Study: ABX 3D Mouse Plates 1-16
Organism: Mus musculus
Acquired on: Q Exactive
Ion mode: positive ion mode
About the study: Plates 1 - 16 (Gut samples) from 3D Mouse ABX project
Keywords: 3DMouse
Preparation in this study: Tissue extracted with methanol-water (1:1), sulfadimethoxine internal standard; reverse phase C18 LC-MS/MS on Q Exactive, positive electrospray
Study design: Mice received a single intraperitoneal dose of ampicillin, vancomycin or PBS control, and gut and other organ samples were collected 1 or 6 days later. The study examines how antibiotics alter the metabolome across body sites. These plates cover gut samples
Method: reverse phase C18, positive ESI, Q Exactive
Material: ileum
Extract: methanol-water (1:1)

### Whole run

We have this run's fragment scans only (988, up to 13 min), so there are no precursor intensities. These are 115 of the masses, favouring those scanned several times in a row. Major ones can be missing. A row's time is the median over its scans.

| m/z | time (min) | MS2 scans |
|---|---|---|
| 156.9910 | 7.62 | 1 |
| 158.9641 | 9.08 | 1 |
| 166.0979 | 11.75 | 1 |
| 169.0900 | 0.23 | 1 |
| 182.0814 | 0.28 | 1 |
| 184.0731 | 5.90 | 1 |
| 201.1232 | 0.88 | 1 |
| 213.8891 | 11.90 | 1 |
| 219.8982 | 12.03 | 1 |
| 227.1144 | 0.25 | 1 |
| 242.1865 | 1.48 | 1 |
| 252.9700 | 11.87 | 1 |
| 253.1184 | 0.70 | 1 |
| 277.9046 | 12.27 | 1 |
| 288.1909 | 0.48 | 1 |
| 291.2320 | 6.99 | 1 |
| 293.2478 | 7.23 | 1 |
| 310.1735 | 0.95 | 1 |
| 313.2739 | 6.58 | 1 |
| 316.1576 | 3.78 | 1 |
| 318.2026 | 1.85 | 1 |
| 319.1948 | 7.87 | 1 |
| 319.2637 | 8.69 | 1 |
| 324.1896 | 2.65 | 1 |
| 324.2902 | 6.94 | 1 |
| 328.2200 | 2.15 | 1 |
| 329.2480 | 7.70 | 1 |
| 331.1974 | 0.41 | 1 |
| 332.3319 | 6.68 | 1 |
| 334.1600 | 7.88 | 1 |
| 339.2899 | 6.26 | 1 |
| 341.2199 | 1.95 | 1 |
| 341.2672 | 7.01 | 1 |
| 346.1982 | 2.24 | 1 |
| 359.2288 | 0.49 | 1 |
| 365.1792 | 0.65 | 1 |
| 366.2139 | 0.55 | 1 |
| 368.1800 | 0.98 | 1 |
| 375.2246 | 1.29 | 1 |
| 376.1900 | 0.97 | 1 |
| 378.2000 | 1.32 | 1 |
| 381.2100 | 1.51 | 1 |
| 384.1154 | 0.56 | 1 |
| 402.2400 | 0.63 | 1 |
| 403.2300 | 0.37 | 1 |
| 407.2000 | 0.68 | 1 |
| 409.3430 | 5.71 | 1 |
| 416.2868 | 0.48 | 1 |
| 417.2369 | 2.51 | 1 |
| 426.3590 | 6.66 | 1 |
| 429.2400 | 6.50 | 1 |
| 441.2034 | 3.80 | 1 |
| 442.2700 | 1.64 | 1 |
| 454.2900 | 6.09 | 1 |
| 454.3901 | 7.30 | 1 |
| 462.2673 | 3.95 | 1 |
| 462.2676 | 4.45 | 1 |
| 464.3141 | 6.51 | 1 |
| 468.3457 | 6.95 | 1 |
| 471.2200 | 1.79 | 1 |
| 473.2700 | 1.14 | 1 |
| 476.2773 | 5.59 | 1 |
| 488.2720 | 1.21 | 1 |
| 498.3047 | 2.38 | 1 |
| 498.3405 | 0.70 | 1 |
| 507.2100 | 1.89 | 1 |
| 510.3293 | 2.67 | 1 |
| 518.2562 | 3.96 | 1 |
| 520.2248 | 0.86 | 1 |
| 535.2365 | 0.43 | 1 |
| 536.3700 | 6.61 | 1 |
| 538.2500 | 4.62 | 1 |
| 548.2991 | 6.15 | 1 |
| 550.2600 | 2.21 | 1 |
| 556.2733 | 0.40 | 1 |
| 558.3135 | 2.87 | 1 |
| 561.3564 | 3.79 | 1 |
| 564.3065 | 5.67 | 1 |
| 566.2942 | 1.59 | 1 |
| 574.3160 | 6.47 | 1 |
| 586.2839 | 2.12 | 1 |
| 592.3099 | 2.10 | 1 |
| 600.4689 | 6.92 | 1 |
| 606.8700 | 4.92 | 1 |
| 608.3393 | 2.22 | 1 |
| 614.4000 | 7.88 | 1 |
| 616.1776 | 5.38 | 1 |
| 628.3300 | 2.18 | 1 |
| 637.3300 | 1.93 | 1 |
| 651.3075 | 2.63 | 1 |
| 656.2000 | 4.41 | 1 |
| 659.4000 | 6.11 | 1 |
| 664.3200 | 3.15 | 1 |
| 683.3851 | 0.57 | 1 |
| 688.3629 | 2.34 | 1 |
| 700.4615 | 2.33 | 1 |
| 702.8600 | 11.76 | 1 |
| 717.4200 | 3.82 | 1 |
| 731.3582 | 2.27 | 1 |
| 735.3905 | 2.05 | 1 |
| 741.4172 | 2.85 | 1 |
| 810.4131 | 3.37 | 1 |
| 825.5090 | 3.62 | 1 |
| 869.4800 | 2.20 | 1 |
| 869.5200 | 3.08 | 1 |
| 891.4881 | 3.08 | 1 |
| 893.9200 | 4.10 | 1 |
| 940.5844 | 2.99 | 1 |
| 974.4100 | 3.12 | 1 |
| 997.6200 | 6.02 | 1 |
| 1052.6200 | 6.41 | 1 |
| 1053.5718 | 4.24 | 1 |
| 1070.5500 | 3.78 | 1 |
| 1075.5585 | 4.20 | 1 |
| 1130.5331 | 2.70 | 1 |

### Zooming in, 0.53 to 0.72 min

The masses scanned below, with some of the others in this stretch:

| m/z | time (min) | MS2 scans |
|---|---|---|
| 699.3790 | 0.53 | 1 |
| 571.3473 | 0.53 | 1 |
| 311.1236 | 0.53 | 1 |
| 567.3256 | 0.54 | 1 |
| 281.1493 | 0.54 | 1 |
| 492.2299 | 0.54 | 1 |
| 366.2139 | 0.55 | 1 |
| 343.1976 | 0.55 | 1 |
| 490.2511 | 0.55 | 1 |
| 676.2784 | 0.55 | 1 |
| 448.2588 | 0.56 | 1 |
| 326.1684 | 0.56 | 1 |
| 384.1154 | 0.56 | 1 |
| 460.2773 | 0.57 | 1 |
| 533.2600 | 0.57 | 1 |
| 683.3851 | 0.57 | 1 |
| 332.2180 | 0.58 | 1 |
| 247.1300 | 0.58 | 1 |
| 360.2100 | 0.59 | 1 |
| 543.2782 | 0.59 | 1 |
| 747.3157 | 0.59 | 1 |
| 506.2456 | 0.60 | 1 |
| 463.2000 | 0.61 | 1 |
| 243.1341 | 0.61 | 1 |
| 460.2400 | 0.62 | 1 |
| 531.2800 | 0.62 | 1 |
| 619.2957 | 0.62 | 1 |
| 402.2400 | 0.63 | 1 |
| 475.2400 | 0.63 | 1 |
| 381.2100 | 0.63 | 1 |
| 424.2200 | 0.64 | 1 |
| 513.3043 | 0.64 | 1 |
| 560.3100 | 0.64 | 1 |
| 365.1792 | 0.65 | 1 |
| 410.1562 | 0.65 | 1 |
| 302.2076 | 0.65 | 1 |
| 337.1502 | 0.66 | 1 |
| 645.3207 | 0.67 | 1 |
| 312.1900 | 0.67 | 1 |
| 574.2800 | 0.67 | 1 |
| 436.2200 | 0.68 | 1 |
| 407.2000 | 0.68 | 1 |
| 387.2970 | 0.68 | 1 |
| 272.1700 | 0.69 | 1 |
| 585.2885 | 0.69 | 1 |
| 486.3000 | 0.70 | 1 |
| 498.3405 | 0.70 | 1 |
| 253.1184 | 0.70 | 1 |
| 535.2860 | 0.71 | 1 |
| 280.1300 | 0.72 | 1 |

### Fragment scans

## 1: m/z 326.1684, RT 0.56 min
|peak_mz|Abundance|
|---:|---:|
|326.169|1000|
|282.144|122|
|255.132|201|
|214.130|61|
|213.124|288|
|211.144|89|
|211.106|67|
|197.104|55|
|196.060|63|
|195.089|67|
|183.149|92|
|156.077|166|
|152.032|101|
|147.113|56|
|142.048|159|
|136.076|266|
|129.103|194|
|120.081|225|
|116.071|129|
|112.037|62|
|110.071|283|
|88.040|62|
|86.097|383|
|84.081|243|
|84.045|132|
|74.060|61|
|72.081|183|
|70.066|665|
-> Best ion formula, uncertain: C13H25N3NaO5+. Confidence 0.80.
Peaks:
  70.066 = C4H8N+
  72.081 = C4H10N+
  74.060 = C3H8NO+
  84.045 = C4H6NO+
  84.081 = C5H10N+
  86.097 = C5H12N+
  88.040 = C3H6NO2+
  110.071 = C5H8N3+
  112.037 = C3H7NNaO2+
  116.071 = C5H10NO2+
  120.081 = C8H10N+
  136.076 = C8H10NO+
  142.048 = C4H9NNaO3+
  147.113 = C6H15N2O2+
  152.032 = C5H7NNaO3+
  156.077 = C6H10N3O2+
  183.149 = C10H19N2O+
  211.106 = C8H16N2NaO3+
  211.144 = C11H19N2O2+
  213.124 = C10H17N2O3+
  255.132 = C10H20N2NaO4+
  282.144 = C11H21N3NaO4+
  326.169 = C13H25N3NaO5+ (precursor)

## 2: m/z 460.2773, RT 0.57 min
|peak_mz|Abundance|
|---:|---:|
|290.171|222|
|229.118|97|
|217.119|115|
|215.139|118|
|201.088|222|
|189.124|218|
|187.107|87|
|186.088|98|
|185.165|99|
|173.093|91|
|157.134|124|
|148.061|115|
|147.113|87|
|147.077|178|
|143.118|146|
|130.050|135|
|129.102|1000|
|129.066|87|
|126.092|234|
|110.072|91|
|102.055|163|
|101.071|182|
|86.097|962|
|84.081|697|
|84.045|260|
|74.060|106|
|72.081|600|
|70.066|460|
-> Best ion formula, uncertain: C20H38N5O7+. This ion alone may not settle the call. Confidence 0.76.
Peaks:
  70.066 = C4H8N+
  72.081 = C4H10N+
  74.060 = C3H8NO+
  84.045 = C4H6NO+
  84.081 = C5H10N+
  86.097 = C5H12N+
  101.071 = C4H9N2O+
  102.055 = C4H8NO2+
  110.072 = C5H8N3+
  126.092 = C7H12NO+
  129.066 = C5H9N2O2+
  130.050 = C5H8NO3+
  143.118 = C7H15N2O+
  147.077 = C5H11N2O3+
  147.113 = C6H15N2O2+
  148.061 = C5H10NO4+
  157.134 = C8H17N2O+
  173.093 = C7H13N2O3+
  185.165 = C10H21N2O+
  186.088 = C7H12N3O3+
  187.107 = C8H15N2O3+
  189.124 = C8H17N2O3+
  201.088 = C8H13N2O4+
  215.139 = C10H19N2O3+
  217.119 = C9H17N2O4+
  229.118 = C10H17N2O4+
  290.171 = C12H24N3O5+

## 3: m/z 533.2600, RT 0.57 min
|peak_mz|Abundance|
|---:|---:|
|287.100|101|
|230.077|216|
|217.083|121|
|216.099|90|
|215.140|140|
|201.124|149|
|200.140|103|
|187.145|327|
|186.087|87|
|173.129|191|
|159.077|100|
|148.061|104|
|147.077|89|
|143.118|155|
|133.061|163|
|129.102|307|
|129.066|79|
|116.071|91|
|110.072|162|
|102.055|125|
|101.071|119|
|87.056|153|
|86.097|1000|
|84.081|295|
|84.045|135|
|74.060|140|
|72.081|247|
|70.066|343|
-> Low-mass fragments fit 173.129 C8H17N2O2+, 159.077 C6H11N2O3+, 148.061 C5H10NO4+, 147.077 C5H11N2O3+, 143.118 C7H15N2O+, 129.066 C5H9N2O2+, 116.071 C5H10NO2+, 110.072 C5H8N3+, 102.055 C4H8NO2+, 101.071 C4H9N2O+, 87.056 C3H7N2O+, 86.097 C5H12N+, 84.081 C5H10N+, 84.045 C4H6NO+, 74.060 C3H8NO+, 72.081 C4H10N+, 70.066 C4H8N+. Commonly read as 110.072 (histidine immonium), 86.097 (leucine or isoleucine immonium), 84.081 (lysine or pipecolate immonium), though other structures fit.

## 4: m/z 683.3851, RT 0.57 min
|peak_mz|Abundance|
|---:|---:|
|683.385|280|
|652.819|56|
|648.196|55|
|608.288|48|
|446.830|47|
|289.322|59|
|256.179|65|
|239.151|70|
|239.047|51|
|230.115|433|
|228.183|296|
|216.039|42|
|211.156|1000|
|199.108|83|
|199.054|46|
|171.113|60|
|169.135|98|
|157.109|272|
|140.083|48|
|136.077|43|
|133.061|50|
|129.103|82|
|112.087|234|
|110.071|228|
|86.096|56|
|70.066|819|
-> Low-mass fragments fit 171.113 C8H15N2O2+, 112.087 C5H10N3+, 110.071 C5H8N3+, 86.096 C5H12N+, 70.066 C4H8N+. Commonly read as 110.071 (histidine immonium), 70.066 (proline immonium), though other structures fit.

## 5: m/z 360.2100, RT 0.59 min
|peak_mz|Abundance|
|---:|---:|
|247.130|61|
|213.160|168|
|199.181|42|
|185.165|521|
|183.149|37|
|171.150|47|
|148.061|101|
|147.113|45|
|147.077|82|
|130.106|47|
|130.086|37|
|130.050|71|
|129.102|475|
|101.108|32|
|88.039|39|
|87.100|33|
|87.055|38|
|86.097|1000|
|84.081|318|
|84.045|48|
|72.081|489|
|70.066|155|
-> Low-mass fragments fit 147.077 C5H11N2O3+, 130.050 C5H8NO3+, 86.097 C5H12N+, 84.081 C5H10N+, 72.081 C4H10N+, 70.066 C4H8N+. Commonly read as 84.081 (lysine or pipecolate immonium), 70.066 (proline immonium), though other structures fit.

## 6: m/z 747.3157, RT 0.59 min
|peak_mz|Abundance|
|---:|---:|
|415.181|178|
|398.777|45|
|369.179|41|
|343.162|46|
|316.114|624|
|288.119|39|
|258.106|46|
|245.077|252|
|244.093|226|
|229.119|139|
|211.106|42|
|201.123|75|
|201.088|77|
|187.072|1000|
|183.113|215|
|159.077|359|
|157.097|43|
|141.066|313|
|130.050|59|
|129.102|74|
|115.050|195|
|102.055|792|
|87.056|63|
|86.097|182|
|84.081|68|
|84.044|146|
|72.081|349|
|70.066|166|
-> C28H52N8NaO10S2+; most likely C14H26N4O5S as [2M+Na]+. No structure assigned. This ion alone may not settle the call. Confidence 0.71.
Peaks:
  70.066 = C4H8N+
  72.081 = C4H10N+
  84.044 = C4H6NO+
  84.081 = C5H10N+
  86.097 = C5H12N+
  87.056 = C3H7N2O+
  102.055 = C4H8NO2+
  115.050 = C4H7N2O2+
  130.050 = C5H8NO3+
  141.066 = C6H9N2O2+
  157.097 = C7H13N2O2+
  159.077 = C6H11N2O3+
  187.072 = C7H11N2O4+
  201.123 = C9H17N2O3+

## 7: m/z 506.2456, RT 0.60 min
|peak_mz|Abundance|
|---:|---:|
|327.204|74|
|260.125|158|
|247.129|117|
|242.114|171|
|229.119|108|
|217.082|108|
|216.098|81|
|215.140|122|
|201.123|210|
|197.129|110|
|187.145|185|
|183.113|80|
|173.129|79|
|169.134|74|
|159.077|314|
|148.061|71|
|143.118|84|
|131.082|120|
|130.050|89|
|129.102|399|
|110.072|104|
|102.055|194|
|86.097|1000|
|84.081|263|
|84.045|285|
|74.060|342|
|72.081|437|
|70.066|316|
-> Best ion formula, uncertain: C20H36N5O10+. Confidence 0.65.
Peaks:
  70.066 = C4H8N+
  72.081 = C4H10N+
  74.060 = C3H8NO+
  84.045 = C4H6NO+
  84.081 = C5H10N+
  86.097 = C5H12N+
  102.055 = C4H8NO2+
  110.072 = C5H8N3+
  130.050 = C5H8NO3+
  131.082 = C5H11N2O2+
  143.118 = C7H15N2O+
  148.061 = C5H10NO4+
  159.077 = C6H11N2O3+
  169.134 = C9H17N2O+
  173.129 = C8H17N2O2+
  183.113 = C9H15N2O2+
  187.145 = C9H19N2O2+
  197.129 = C10H17N2O2+
  201.123 = C9H17N2O3+
  215.140 = C10H19N2O3+
  216.098 = C8H14N3O4+
  217.082 = C8H13N2O5+
  229.119 = C10H17N2O4+
  242.114 = C10H16N3O4+
  247.129 = C10H19N2O5+
  260.125 = C10H18N3O5+
  327.204 = C15H27N4O4+

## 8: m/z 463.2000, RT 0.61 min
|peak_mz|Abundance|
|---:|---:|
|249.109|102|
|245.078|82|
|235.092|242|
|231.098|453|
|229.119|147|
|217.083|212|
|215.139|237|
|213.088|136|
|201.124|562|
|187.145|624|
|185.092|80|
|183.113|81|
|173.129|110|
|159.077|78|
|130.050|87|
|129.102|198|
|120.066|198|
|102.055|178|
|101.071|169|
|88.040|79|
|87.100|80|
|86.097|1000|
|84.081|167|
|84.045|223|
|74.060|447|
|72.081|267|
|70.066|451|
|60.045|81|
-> Low-mass fragments fit 159.077 C6H11N2O3+, 130.050 C5H8NO3+, 120.066 C4H10NO3+, 102.055 C4H8NO2+, 101.071 C4H9N2O+, 88.040 C3H6NO2+, 86.097 C5H12N+, 84.081 C5H10N+, 84.045 C4H6NO+, 74.060 C3H8NO+, 72.081 C4H10N+, 70.066 C4H8N+, 60.045 C2H6NO+. Commonly read as 86.097 (leucine or isoleucine immonium), 84.081 (lysine or pipecolate immonium), 84.045 (glutamate or glutamine fragment), though other structures fit.

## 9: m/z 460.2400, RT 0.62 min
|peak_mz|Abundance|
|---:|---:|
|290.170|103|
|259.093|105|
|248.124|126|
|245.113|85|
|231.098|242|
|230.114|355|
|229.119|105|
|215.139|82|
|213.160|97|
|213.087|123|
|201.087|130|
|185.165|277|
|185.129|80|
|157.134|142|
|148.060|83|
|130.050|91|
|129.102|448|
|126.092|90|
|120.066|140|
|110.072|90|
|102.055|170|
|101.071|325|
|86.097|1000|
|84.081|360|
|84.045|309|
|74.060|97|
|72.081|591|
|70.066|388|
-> C19H34N5O8+; most likely C19H33N5O8 as [M+H]+. No structure assigned. This scan alone may not settle the call. Confidence 0.80.
Peaks:
  70.066 = C4H8N+
  72.081 = C4H10N+
  74.060 = C3H8NO+
  84.045 = C4H6NO+
  84.081 = C5H10N+
  86.097 = C5H12N+
  101.071 = C4H9N2O+
  102.055 = C4H8NO2+
  110.072 = C5H8N3+
  120.066 = C4H10NO3+
  126.092 = C7H12NO+
  130.050 = C5H8NO3+
  148.060 = C5H10NO4+
  157.134 = C8H17N2O+
  185.129 = C9H17N2O2+
  185.165 = C10H21N2O+
  201.087 = C8H13N2O4+
  213.087 = C9H13N2O4+
  213.160 = C11H21N2O2+
  215.139 = C10H19N2O3+
  229.119 = C10H17N2O4+
  230.114 = C9H16N3O4+
  231.098 = C9H15N2O5+
  245.113 = C10H17N2O5+
  248.124 = C9H18N3O5+
  259.093 = C10H15N2O6+

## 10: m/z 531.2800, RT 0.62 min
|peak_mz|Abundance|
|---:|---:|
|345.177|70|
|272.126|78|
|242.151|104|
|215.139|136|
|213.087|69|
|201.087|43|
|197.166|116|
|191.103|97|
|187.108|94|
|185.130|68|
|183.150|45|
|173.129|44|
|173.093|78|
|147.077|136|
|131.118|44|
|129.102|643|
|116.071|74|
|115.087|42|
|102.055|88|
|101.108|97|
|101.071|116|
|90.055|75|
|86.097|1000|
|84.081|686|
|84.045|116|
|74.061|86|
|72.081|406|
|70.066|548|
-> Low-mass fragments fit 173.093 C7H13N2O3+, 147.077 C5H11N2O3+, 116.071 C5H10NO2+, 102.055 C4H8NO2+, 101.108 C5H13N2+, 101.071 C4H9N2O+, 90.055 C3H8NO2+, 86.097 C5H12N+, 84.081 C5H10N+, 84.045 C4H6NO+, 74.061 C3H8NO+, 72.081 C4H10N+, 70.066 C4H8N+. Commonly read as 86.097 (leucine or isoleucine immonium), 84.081 (lysine or pipecolate immonium), 70.066 (proline immonium), though other structures fit.

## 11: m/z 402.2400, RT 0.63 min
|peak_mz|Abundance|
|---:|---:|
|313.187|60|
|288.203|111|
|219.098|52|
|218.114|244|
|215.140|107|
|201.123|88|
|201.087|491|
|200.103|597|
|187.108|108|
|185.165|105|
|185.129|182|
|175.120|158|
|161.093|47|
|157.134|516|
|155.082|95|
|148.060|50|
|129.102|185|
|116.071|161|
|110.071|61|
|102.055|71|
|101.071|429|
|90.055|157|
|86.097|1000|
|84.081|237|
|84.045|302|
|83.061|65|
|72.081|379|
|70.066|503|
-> Candidate ion formulas, none certain: C22H32N3O4+, score 0.17. Low-mass fragments fit 157.134 C8H17N2O+, 155.082 C7H11N2O2+, 116.071 C5H10NO2+, 110.071 C5H8N3+, 102.055 C4H8NO2+, 101.071 C4H9N2O+, 90.055 C3H8NO2+, 86.097 C5H12N+, 84.081 C5H10N+, 84.045 C4H6NO+, 83.061 C4H7N2+, 72.081 C4H10N+, 70.066 C4H8N+. Commonly read as 86.097 (leucine or isoleucine immonium), 84.081 (lysine or pipecolate immonium), 84.045 (glutamate or glutamine fragment), though other structures fit.

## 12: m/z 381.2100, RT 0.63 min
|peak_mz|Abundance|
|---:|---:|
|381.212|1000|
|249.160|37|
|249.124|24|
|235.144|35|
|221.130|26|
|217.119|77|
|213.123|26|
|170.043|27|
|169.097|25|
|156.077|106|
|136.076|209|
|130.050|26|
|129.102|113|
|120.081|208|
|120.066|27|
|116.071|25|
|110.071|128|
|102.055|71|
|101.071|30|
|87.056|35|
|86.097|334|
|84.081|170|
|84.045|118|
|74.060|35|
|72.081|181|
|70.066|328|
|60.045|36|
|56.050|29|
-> Low-mass fragments fit 169.097 C8H13N2O2+, 156.077 C6H10N3O2+, 136.076 C8H10NO+, 130.050 C5H8NO3+, 120.081 C8H10N+, 120.066 C4H10NO3+, 116.071 C5H10NO2+, 110.071 C5H8N3+, 102.055 C4H8NO2+, 101.071 C4H9N2O+, 87.056 C3H7N2O+, 86.097 C5H12N+, 84.081 C5H10N+, 84.045 C4H6NO+, 74.060 C3H8NO+, 72.081 C4H10N+, 70.066 C4H8N+, 60.045 C2H6NO+, 56.050 C3H6N+. Commonly read as 136.076 (tyrosine immonium), 120.081 (phenylalanine immonium), 110.071 (histidine immonium), though other structures fit.

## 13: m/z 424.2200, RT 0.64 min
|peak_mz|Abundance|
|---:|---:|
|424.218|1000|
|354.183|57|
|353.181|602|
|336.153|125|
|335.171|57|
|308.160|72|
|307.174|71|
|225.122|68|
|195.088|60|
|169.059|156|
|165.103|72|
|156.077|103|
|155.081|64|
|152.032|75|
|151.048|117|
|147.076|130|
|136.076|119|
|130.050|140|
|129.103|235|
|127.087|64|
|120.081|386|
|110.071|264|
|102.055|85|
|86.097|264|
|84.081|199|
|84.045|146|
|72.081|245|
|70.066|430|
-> Low-mass fragments fit 165.103 C9H13N2O+, 156.077 C6H10N3O2+, 147.076 C5H11N2O3+, 136.076 C8H10NO+, 130.050 C5H8NO3+, 127.087 C6H11N2O+, 120.081 C8H10N+, 110.071 C5H8N3+, 102.055 C4H8NO2+, 86.097 C5H12N+, 84.081 C5H10N+, 84.045 C4H6NO+, 72.081 C4H10N+, 70.066 C4H8N+. Commonly read as 136.076 (tyrosine immonium), 120.081 (phenylalanine immonium), 110.071 (histidine immonium), though other structures fit.

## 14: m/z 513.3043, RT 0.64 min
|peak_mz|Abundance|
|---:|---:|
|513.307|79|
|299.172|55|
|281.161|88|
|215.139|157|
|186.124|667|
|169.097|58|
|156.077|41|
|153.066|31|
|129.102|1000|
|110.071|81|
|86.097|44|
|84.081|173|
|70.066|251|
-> Best ion formula, uncertain: C23H41N6O7+. This ion alone may not settle the call. Confidence 0.67.
Peaks:
  70.066 = C4H8N+
  84.081 = C5H10N+
  86.097 = C5H12N+
  110.071 = C5H8N3+
  156.077 = C6H10N3O2+
  169.097 = C8H13N2O2+
  186.124 = C8H16N3O2+
  215.139 = C10H19N2O3+
  299.172 = C13H23N4O4+
  513.307 = C23H41N6O7+ (precursor)

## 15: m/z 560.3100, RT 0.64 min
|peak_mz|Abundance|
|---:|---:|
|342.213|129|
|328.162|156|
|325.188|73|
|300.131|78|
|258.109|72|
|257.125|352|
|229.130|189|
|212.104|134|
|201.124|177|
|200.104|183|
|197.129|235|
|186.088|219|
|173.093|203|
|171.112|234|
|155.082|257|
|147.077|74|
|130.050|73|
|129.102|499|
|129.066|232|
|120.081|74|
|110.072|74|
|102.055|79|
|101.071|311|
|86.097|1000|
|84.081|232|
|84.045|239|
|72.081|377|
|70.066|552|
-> Best ion formula, uncertain: C25H46N5O7S+. The call may need more than this one scan. Confidence 0.53.
Peaks:
  70.066 = C4H8N+
  72.081 = C4H10N+
  84.045 = C4H6NO+
  84.081 = C5H10N+
  86.097 = C5H12N+
  101.071 = C4H9N2O+
  102.055 = C4H8NO2+
  110.072 = C5H8N3+
  120.081 = C8H10N+
  129.066 = C5H9N2O2+
  130.050 = C5H8NO3+
  147.077 = C5H11N2O3+
  155.082 = C7H11N2O2+
  171.112 = C8H15N2O2+
  173.093 = C7H13N2O3+
  186.088 = C7H12N3O3+
  197.129 = C10H17N2O2+
  200.104 = C8H14N3O3+
  201.124 = C9H17N2O3+
  212.104 = C9H14N3O3+
  229.130 = C9H17N4O3+
  257.125 = C10H17N4O4+
  258.109 = C10H16N3O5+
  300.131 = C11H18N5O5+
  325.188 = C15H25N4O4+
  328.162 = C13H22N5O5+

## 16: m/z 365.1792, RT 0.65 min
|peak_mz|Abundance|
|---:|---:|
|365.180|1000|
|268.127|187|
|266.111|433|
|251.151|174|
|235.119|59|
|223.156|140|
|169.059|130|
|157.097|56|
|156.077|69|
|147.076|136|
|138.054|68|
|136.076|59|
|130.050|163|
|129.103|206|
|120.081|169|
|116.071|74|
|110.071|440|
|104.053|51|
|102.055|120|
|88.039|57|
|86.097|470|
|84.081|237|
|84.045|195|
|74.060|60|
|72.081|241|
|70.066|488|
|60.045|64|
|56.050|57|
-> Best ion formula, uncertain: C15H26N4NaO5+. This ion alone may not settle the call. Confidence 0.65.
Peaks:
  56.050 = C3H6N+
  60.045 = C2H6NO+
  70.066 = C4H8N+
  72.081 = C4H10N+
  74.060 = C3H8NO+
  84.045 = C4H6NO+
  84.081 = C5H10N+
  86.097 = C5H12N+
  88.039 = C3H6NO2+
  102.055 = C4H8NO2+
  110.071 = C5H8N3+
  116.071 = C5H10NO2+
  120.081 = C8H10N+
  130.050 = C5H8NO3+
  136.076 = C8H10NO+
  138.054 = C5H9NNaO2+
  147.076 = C5H11N2O3+
  156.077 = C6H10N3O2+
  157.097 = C7H13N2O2+
  169.059 = C5H10N2NaO3+
  223.156 = C11H19N4O+
  235.119 = C11H15N4O2+
  251.151 = C12H19N4O2+
  266.111 = C10H17N3NaO4+
  268.127 = C10H19N3NaO4+
  365.180 = C15H26N4NaO5+ (precursor)

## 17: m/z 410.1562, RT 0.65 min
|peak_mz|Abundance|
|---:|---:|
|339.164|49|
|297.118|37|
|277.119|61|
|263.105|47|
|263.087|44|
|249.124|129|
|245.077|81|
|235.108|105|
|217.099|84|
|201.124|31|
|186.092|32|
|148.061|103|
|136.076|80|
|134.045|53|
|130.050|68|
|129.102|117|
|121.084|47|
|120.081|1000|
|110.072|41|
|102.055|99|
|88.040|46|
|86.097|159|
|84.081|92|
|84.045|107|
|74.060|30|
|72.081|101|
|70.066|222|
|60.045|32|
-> [M+H]+ of C18H23N3O8; a weak lead is Phe-Asp-Glu, NC(Cc1ccccc1)C(=O)NC(CC(=O)O)C(=O)NC(CCC(=O)O)C(=O)O or something close to it. Confidence 0.52.
Candidates for C18H23N3O8 [M+H]+, with the chance of each:
  Phe-Asp-Glu, NC(Cc1ccccc1)C(=O)NC(CC(=O)O)C(=O)NC(CCC(=O)O)C(=O)O, p=0.15
  other, p=0.85
Peaks:
  70.066 = C4H8N+
  72.081 = C4H10N+
  84.045 = C4H6NO+
  84.081 = C5H10N+
  86.097 = C5H12N+
  88.040 = C3H6NO2+
  102.055 = C4H8NO2+
  110.072 = C5H8N3+
  120.081 = C8H10N+
  130.050 = C5H8NO3+
  134.045 = C4H8NO4+
  136.076 = C8H10NO+
  148.061 = C5H10NO4+
  235.108 = C12H15N2O3+
  245.077 = C9H13N2O6+
  249.124 = C13H17N2O3+
  263.087 = C9H15N2O7+
  277.119 = C14H17N2O4+

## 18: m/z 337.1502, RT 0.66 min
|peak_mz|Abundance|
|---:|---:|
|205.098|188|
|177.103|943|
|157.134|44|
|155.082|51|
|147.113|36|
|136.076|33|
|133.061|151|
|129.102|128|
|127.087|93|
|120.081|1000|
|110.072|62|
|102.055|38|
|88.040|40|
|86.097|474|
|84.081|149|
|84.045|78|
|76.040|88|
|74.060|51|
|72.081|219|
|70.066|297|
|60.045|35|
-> [M+H]+ of C15H20N4O5; a weak lead is NCC(=O)NC(Cc1ccccc1)C(=O)NCC(=O)NCC(=O)O or something close to it. Confidence 0.52. Likely class: Polypeptides.
Peaks:
  70.066 = C4H8N+
  72.081 = C4H10N+
  74.060 = C3H8NO+
  76.040 = C2H6NO2+
  84.045 = C4H6NO+
  84.081 = C5H10N+
  86.097 = C5H12N+
  110.072 = C5H8N3+
  120.081 = C8H10N+
  127.087 = C6H11N2O+
  133.061 = C4H9N2O3+
  155.082 = C7H11N2O2+
  157.134 = C8H17N2O+
  177.103 = C10H13N2O+
  205.098 = C11H13N2O2+

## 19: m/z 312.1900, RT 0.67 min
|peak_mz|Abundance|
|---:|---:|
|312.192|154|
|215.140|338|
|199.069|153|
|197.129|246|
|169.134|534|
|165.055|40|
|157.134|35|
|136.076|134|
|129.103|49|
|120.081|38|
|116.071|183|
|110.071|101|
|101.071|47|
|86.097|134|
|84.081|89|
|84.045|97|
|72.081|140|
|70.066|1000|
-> Low-mass fragments fit 169.134 C9H17N2O+, 116.071 C5H10NO2+, 110.071 C5H8N3+, 86.097 C5H12N+, 84.081 C5H10N+, 84.045 C4H6NO+, 72.081 C4H10N+, 70.066 C4H8N+. Commonly read as 70.066 (proline immonium), though other structures fit.

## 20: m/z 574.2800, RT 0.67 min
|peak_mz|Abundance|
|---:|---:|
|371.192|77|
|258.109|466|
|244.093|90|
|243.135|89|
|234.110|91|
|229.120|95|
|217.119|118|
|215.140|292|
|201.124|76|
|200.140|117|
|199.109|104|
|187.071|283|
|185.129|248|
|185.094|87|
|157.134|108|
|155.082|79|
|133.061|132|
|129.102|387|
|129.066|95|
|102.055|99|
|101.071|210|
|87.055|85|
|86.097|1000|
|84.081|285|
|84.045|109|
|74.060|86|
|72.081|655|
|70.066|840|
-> Low-mass fragments fit 157.134 C8H17N2O+, 155.082 C7H11N2O2+, 129.066 C5H9N2O2+, 102.055 C4H8NO2+, 101.071 C4H9N2O+, 87.055 C3H7N2O+, 86.097 C5H12N+, 84.081 C5H10N+, 84.045 C4H6NO+, 74.060 C3H8NO+, 72.081 C4H10N+, 70.066 C4H8N+. Commonly read as 86.097 (leucine or isoleucine immonium), 84.081 (lysine or pipecolate immonium), 70.066 (proline immonium), though other structures fit.

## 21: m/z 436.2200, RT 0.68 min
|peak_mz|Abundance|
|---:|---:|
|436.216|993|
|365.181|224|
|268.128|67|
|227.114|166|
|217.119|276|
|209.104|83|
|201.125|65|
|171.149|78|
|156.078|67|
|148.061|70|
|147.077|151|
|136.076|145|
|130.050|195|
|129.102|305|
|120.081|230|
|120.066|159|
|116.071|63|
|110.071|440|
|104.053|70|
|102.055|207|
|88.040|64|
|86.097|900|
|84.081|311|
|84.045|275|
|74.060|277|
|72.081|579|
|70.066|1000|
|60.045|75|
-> Candidate ion formulas, none certain: C20H30N5O6+, score 0.20. Low-mass fragments fit 148.061 C5H10NO4+, 147.077 C5H11N2O3+, 136.076 C8H10NO+, 130.050 C5H8NO3+, 120.081 C8H10N+, 120.066 C4H10NO3+, 116.071 C5H10NO2+, 110.071 C5H8N3+, 102.055 C4H8NO2+, 88.040 C3H6NO2+, 86.097 C5H12N+, 84.081 C5H10N+, 84.045 C4H6NO+, 74.060 C3H8NO+, 72.081 C4H10N+, 70.066 C4H8N+, 60.045 C2H6NO+. Commonly read as 120.081 (phenylalanine immonium), 110.071 (histidine immonium), 86.097 (leucine or isoleucine immonium), though other structures fit.

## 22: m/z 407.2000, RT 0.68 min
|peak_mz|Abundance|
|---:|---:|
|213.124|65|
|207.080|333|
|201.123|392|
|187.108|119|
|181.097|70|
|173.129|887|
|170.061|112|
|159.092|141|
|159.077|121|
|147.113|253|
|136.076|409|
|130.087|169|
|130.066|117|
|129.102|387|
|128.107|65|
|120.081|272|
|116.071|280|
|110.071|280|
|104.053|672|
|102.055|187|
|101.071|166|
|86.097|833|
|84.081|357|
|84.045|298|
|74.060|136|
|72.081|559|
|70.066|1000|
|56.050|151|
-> Candidate ion formulas, none certain: C21H31N2O4S+, score 0.70. Top candidate: [M+H]+ of C21H30N2O4S. Under C21H31N2O4S+: peaks explained: 213.124 C10H17N2O3+, 201.123 C9H17N2O3+, 187.108 C8H15N2O3+, 181.097 C9H13N2O2+, 173.129 C8H17N2O2+, 170.061 C11H8NO+, 159.092 C10H11N2+, 159.077 C6H11N2O3+, 147.113 C6H15N2O2+, 136.076 C8H10NO+, 130.087 C6H12NO2+, 130.066 C9H8N+, 128.107 C7H14NO+, 120.081 C8H10N+, 116.071 C5H10NO2+, 104.053 C4H10NS+, 102.055 C4H8NO2+, 101.071 C4H9N2O+, 86.097 C5H12N+, 84.081 C5H10N+, 84.045 C4H6NO+, 74.060 C3H8NO+, 72.081 C4H10N+, 70.066 C4H8N+, 56.050 C3H6N+.

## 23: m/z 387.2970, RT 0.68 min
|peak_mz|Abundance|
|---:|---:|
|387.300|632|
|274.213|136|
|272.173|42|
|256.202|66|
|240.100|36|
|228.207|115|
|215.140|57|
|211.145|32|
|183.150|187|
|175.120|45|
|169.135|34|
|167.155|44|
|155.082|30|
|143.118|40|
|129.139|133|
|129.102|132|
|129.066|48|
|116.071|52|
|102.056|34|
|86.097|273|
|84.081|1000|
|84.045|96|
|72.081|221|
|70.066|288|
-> Candidate ion formulas, none certain: C19H39N4O4+, score 0.60. Top candidate: [M+H]+ of C19H38N4O4. Under C19H39N4O4+: fragments: 274.213 C13H28N3O3+, 256.202 C13H26N3O2+, 228.207 C12H26N3O+, 215.140 C10H19N2O3+, 183.150 C10H19N2O+, 175.120 C6H15N4O2+, 167.155 C10H19N2+, 129.139 C7H17N2+, 129.066 C5H9N2O2+, 116.071 C5H10NO2+, 86.097 C5H12N+, 84.081 C5H10N+, 84.045 C4H6NO+, 72.081 C4H10N+, 70.066 C4H8N+.

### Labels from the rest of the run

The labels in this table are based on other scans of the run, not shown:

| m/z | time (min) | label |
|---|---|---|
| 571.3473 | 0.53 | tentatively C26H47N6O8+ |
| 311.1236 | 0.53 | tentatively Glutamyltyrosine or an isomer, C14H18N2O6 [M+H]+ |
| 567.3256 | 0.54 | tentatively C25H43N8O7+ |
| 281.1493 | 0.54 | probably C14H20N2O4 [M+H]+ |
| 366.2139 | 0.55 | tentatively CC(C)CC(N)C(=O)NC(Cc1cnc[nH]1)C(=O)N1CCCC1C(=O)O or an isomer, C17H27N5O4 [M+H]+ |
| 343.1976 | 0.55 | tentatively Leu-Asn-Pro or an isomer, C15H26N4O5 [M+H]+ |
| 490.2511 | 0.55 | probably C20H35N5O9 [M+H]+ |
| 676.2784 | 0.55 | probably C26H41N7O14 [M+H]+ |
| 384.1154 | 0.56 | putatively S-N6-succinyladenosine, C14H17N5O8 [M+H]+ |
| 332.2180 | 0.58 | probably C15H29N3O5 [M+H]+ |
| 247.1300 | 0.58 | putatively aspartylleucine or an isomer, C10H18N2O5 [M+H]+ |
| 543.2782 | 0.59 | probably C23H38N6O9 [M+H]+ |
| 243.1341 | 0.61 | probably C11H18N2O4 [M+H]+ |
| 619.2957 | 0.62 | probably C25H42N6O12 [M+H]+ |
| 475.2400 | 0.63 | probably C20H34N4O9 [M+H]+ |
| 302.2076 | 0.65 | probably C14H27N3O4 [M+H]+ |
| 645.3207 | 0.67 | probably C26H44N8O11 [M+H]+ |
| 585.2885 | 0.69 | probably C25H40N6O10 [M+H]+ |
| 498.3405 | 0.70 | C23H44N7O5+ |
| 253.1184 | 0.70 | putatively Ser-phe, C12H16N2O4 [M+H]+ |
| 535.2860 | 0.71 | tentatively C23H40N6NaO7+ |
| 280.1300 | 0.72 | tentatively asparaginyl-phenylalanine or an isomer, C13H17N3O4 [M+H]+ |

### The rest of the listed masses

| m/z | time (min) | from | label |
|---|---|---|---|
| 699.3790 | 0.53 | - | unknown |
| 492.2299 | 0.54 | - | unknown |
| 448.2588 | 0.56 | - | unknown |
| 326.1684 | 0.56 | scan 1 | tentatively C13H25N3NaO5+ |
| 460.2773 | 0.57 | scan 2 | tentatively C20H38N5O7+ |
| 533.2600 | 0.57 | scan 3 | unknown |
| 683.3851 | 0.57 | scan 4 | unknown |
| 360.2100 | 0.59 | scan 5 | unknown |
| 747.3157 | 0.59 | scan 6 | probably C14H26N4O5S [2M+Na]+ |
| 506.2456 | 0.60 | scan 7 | tentatively C20H36N5O10+ |
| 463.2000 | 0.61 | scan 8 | unknown |
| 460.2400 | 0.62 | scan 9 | probably C19H33N5O8 [M+H]+ |
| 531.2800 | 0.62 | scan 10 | unknown |
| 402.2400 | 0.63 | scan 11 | unknown |
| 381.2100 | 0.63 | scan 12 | unknown |
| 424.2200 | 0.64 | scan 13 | unknown |
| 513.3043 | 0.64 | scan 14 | tentatively C23H41N6O7+ |
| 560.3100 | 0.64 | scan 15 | tentatively C25H46N5O7S+ |
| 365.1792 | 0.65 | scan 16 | tentatively C15H26N4NaO5+ |
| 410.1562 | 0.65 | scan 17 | tentatively Phe-Asp-Glu or an isomer, C18H23N3O8 [M+H]+ |
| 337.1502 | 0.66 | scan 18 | tentatively NCC(=O)NC(Cc1ccccc1)C(=O)NCC(=O)NCC(=O)O or an isomer, C15H20N4O5 [M+H]+ |
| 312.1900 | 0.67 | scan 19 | unknown |
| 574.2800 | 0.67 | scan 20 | unknown |
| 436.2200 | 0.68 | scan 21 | unknown |
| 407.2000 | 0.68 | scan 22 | unknown |
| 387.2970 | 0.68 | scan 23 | unknown |
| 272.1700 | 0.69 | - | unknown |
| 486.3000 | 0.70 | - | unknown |